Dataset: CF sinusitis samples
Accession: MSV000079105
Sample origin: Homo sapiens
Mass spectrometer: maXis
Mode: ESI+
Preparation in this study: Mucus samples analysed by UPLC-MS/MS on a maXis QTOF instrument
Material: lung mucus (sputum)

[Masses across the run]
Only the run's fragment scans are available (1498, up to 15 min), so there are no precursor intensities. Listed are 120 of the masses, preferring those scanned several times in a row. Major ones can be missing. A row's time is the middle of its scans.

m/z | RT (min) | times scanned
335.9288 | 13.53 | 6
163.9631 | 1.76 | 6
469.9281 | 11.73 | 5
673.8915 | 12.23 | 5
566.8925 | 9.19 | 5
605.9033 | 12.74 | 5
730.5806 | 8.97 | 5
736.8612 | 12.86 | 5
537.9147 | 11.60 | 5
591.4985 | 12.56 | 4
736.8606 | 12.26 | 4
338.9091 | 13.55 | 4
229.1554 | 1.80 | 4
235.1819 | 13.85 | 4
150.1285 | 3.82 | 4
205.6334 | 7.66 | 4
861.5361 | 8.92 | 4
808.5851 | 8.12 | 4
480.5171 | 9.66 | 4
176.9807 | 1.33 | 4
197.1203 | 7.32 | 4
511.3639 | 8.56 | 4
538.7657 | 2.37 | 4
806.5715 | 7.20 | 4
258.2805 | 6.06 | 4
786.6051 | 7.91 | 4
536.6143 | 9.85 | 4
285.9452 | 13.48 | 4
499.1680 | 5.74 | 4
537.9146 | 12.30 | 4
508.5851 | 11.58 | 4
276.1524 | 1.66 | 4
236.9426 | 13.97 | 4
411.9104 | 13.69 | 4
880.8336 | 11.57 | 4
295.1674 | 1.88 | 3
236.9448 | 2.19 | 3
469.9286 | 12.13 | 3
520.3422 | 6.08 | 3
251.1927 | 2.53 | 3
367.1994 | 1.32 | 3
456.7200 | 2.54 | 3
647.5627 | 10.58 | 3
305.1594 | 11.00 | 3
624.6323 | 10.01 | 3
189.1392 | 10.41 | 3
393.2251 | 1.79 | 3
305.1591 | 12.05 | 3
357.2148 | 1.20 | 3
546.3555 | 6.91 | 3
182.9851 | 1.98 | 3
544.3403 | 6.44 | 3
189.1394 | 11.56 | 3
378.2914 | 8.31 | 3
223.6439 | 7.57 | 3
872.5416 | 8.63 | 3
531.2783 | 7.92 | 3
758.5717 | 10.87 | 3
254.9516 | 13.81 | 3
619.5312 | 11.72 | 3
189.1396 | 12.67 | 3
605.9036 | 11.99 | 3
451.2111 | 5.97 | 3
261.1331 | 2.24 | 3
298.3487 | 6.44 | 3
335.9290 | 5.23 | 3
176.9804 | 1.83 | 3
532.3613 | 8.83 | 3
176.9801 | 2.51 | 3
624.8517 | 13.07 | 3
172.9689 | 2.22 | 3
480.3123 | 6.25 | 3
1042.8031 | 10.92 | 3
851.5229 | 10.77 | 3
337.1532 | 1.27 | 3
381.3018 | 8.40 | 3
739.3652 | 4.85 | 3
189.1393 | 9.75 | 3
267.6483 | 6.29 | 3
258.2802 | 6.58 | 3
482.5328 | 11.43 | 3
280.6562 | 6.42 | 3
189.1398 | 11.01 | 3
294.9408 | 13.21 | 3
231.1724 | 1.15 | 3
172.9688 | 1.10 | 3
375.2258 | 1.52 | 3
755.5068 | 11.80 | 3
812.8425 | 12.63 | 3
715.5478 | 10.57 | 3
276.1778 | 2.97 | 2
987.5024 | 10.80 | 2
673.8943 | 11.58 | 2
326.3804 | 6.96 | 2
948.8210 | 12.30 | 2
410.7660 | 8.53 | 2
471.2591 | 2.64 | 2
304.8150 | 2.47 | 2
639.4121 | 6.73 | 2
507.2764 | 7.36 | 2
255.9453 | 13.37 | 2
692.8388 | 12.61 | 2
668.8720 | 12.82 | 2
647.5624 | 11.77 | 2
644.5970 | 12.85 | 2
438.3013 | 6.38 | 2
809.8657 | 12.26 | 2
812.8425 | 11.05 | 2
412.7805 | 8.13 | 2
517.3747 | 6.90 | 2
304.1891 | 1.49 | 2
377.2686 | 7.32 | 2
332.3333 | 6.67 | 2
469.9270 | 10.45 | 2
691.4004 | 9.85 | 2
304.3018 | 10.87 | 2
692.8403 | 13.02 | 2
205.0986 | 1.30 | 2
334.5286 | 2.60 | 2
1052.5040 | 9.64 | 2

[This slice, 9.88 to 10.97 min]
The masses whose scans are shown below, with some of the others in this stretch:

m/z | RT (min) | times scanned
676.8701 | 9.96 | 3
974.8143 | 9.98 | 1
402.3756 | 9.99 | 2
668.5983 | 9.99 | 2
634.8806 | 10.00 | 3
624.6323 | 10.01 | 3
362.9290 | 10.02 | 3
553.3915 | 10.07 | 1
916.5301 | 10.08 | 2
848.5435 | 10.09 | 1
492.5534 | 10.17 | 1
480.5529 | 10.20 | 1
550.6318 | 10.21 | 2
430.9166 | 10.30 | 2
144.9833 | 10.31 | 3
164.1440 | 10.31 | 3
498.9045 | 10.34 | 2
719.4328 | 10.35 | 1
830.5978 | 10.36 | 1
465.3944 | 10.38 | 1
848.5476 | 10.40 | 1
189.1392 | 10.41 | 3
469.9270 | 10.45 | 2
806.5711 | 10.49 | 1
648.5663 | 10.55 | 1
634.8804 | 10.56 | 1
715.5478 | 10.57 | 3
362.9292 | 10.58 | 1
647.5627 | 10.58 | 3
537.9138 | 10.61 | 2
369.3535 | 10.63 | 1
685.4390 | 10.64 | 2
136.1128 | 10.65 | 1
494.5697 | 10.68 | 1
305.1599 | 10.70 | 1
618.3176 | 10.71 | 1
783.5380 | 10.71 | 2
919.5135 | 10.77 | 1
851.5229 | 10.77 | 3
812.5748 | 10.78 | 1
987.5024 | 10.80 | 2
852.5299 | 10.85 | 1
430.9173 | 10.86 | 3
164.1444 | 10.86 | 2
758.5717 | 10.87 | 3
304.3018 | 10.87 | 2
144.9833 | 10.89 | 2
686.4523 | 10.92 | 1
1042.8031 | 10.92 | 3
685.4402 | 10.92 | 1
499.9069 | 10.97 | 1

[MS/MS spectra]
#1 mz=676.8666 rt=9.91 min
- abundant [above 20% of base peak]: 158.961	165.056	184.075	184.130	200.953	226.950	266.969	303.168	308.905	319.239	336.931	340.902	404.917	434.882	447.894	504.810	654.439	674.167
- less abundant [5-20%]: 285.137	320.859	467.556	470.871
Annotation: Reads as inorganic or metal-containing ion.

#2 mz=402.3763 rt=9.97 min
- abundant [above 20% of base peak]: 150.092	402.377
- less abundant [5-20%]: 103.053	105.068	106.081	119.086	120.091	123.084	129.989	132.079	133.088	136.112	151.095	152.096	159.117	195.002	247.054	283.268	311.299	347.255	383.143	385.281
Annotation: Ion formula probably C27H48NO+.
Fragment ions: 402.377: C27H48NO+ (precursor); 159.117: C12H15+; 150.092: C9H12NO+; 136.112: C9H14N+; 119.086: C9H11+

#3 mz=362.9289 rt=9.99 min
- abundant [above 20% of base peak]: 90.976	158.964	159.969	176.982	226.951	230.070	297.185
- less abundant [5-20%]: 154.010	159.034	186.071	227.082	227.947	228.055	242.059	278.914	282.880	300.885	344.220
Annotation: Reads as salt cluster ion. This scan alone may not settle the call.

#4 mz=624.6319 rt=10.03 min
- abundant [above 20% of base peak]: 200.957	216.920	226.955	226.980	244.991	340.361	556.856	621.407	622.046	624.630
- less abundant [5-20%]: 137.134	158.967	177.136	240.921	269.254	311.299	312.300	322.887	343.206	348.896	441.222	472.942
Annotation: Ion formula probably C40H82NO3+. This scan alone may not settle the call. Some main peaks are unassigned, so the spectrum may be mixed.

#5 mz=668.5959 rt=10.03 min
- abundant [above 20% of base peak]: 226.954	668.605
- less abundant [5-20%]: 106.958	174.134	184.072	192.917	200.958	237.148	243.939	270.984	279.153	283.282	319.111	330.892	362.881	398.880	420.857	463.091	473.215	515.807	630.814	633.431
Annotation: Reads as inorganic or metal-containing ion.

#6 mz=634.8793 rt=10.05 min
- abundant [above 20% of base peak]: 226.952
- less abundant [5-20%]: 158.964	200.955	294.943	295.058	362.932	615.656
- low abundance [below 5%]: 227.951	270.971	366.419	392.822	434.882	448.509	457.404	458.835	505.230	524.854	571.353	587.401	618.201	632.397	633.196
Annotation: Reads as salt cluster ion.

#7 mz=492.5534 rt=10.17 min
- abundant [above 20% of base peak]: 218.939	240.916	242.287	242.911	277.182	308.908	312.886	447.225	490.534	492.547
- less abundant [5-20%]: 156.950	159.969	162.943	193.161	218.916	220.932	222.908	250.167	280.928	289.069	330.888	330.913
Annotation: Reads as inorganic or metal-containing ion.

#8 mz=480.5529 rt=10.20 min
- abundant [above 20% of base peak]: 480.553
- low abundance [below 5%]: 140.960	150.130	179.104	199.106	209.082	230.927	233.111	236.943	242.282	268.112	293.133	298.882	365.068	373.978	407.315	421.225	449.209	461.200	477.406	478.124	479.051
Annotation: Ion formula probably C33H70N+. This scan alone may not settle the call.

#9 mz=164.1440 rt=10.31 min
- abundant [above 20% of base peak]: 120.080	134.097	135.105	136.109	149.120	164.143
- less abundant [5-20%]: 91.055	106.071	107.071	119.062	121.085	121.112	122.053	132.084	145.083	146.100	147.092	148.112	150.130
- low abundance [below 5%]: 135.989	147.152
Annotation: C11H18N+; most likely C11H17N as [M+H]+. No structure assigned. This scan alone may not settle the call.
Fragment ions: 164.143: C11H18N+ (precursor); 149.120: C10H15N+•; 148.112: C10H14N+ (CH4 lost); 135.105: C9H13N+•; 134.097: C9H12N+ (C2H6 lost); 91.055: C7H7+ (C4H11N lost)

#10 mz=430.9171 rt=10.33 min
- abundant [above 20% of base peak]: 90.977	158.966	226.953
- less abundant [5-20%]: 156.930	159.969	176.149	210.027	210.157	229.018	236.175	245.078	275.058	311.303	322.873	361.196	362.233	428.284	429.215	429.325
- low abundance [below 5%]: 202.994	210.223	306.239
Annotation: Reads as salt cluster ion.

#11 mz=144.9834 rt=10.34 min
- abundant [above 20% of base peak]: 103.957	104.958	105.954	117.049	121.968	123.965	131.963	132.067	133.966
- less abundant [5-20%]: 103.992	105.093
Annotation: Reads as inorganic or metal-containing ion.

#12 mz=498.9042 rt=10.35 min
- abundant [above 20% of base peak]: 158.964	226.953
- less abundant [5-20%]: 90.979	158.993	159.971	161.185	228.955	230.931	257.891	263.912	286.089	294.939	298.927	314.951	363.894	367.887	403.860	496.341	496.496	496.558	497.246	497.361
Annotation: Reads as salt cluster ion.

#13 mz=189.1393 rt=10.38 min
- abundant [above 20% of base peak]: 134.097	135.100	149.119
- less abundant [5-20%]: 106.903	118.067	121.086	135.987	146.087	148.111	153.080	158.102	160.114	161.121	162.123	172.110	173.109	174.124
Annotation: Ion formula probably C12H17N2+. This scan alone may not settle the call.

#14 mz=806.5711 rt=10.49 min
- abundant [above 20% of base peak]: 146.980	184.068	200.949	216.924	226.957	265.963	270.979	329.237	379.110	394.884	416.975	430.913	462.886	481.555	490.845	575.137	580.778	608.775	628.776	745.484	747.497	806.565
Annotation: Ion formula probably C44H82NNaO8P+. This ion alone may not settle the call. Some main peaks are unassigned, so the spectrum may be mixed.

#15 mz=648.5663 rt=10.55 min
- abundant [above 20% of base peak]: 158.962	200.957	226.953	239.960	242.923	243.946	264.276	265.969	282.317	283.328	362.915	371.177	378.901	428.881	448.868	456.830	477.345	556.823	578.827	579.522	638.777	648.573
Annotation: Reads as inorganic or metal-containing ion.

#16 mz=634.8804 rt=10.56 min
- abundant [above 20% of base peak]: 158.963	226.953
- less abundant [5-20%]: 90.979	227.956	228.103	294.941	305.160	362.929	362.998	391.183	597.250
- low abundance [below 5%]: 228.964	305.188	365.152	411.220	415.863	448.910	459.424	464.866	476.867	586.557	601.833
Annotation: Reads as salt cluster ion.

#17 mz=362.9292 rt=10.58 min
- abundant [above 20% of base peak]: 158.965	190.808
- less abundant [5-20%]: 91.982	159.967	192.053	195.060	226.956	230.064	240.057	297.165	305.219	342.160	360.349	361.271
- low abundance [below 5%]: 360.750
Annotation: Reads as salt cluster ion. This scan alone may not settle the call.

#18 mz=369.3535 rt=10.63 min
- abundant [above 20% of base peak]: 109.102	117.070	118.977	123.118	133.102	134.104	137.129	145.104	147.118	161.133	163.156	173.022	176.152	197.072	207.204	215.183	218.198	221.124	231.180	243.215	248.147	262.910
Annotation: Ion formula C27H45+; adduct and structure open. This scan alone may not settle the call. Some main peaks are unassigned, so the spectrum may be mixed.

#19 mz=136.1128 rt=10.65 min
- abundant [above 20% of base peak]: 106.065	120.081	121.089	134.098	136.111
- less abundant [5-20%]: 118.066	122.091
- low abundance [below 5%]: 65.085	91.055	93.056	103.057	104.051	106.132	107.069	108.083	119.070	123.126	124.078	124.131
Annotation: Ion formula C9H14N+; adduct and structure open. Class: Pyridines and derivatives.
Fragment ions: 136.111: C9H14N+ (precursor); 121.089: C8H11N+•; 120.081: C8H10N+ (CH4 lost); 106.065: C7H8N+ (C2H6 lost); 91.055: C7H7+ (C2H7N lost)

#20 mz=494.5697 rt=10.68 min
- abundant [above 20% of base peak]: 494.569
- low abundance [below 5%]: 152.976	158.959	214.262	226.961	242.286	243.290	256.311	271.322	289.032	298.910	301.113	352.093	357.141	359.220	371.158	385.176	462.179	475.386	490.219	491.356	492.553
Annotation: Ion formula probably C34H72N+.

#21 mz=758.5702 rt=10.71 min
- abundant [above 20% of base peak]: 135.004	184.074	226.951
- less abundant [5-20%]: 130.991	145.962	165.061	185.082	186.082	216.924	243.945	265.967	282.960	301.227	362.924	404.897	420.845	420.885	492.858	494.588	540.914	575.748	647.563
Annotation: Ion formula probably C42H81NO8P+. This scan alone may not settle the call. Some main peaks are unassigned, so the spectrum may be mixed.

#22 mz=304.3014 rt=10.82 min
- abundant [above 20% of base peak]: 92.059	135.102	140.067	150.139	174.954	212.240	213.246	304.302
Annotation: Ion formula probably C21H38N+.

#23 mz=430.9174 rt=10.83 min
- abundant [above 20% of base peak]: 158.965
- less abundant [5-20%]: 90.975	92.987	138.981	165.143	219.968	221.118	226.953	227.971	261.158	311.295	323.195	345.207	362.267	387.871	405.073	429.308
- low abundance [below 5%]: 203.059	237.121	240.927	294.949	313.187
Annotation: Reads as salt cluster ion.

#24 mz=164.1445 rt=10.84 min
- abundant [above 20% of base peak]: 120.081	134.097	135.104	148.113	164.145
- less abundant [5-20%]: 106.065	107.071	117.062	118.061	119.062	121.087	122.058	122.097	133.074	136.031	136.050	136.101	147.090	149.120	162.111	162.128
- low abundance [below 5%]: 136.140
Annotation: C11H18N+; most likely C11H17N as [M+H]+. No structure assigned. Class: Pyridines and derivatives. This scan alone may not settle the call.
Fragment ions: 164.145: C11H18N+ (precursor); 149.120: C10H15N+•; 148.113: C10H14N+ (CH4 lost); 135.104: C9H13N+•; 134.097: C9H12N+ (C2H6 lost); 122.097: C8H12N+ (C3H6 lost); 120.081: C8H10N+ (C3H8 lost); 106.065: C7H8N+ (C4H10 lost)

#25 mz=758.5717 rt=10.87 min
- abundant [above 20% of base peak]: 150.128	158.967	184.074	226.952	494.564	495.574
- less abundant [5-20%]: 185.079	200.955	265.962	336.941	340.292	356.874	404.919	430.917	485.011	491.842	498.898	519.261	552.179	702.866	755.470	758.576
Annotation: Level 3: PC 34:2 | C42H80NO8P | [M+H]+.
Fragment ions: 184.074: C5H15NO4P+; 150.128: C10H16N+

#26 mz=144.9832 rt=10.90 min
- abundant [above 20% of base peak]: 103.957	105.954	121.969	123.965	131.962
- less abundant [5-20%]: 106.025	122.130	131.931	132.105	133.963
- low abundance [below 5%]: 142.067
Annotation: Reads as inorganic or metal-containing ion.

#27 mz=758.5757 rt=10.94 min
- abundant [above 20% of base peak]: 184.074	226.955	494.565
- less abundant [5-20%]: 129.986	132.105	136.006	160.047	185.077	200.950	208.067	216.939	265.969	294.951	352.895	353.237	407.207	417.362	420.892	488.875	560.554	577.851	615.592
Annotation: Lipid: PC 34:2 (C42H80NO8P, [M+H]+).
Fragment ions: 184.074: C5H15NO4P+

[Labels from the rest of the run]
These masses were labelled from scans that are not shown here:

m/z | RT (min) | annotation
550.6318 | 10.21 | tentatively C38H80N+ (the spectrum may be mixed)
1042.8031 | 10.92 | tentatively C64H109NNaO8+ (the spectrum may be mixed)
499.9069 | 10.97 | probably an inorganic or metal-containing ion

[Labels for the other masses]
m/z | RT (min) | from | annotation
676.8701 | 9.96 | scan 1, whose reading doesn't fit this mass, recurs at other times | unknown (perhaps background, or a peak's tail)
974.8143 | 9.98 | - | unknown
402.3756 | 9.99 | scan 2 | tentatively C27H48NO+
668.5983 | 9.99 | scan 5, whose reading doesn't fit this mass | unknown
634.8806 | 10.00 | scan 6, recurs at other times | probably a salt cluster ion (perhaps background, or a peak's tail)
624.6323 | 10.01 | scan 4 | tentatively C40H82NO3+ (the spectrum may be mixed)
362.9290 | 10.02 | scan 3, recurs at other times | probably a salt cluster ion (perhaps background, or a peak's tail)
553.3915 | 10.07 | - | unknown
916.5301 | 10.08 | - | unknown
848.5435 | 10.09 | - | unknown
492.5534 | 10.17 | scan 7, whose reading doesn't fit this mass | unknown
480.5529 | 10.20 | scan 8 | tentatively C33H70N+
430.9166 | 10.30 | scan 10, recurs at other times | probably a salt cluster ion (perhaps background, or a peak's tail)
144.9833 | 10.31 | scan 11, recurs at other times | probably an inorganic or metal-containing ion (perhaps background, or a peak's tail)
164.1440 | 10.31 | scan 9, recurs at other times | probably C11H17N [M+H]+ (perhaps background, or a peak's tail)
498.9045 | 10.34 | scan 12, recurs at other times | probably a salt cluster ion (perhaps background, or a peak's tail)
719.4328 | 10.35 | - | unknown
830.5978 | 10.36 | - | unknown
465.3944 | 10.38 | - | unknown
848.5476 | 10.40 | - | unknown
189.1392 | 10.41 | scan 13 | tentatively C12H17N2+
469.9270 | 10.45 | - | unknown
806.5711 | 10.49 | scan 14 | tentatively C44H82NNaO8P+ (the spectrum may be mixed)
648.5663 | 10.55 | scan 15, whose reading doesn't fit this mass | unknown
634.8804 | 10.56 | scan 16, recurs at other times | probably a salt cluster ion (perhaps background, or a peak's tail)
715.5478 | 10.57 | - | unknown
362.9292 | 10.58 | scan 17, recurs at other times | probably a salt cluster ion (perhaps background, or a peak's tail)
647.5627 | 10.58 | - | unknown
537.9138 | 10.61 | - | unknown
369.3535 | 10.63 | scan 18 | probably C27H45+ (the spectrum may be mixed)
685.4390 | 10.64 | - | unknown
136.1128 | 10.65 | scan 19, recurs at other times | C9H14N+ (perhaps background, or a peak's tail)
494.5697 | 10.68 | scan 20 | tentatively C34H72N+
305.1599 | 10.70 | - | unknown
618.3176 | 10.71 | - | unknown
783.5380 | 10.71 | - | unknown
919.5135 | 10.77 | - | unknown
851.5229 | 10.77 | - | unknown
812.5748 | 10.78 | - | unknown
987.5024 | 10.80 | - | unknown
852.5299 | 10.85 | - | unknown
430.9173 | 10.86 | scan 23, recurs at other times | probably a salt cluster ion (perhaps background, or a peak's tail)
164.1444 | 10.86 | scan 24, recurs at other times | probably C11H17N [M+H]+ (perhaps background, or a peak's tail)
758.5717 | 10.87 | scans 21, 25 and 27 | PC 34:2, C42H80NO8P [M+H]+
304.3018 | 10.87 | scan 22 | tentatively C21H38N+
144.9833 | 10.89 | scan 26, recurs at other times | probably an inorganic or metal-containing ion (perhaps background, or a peak's tail)
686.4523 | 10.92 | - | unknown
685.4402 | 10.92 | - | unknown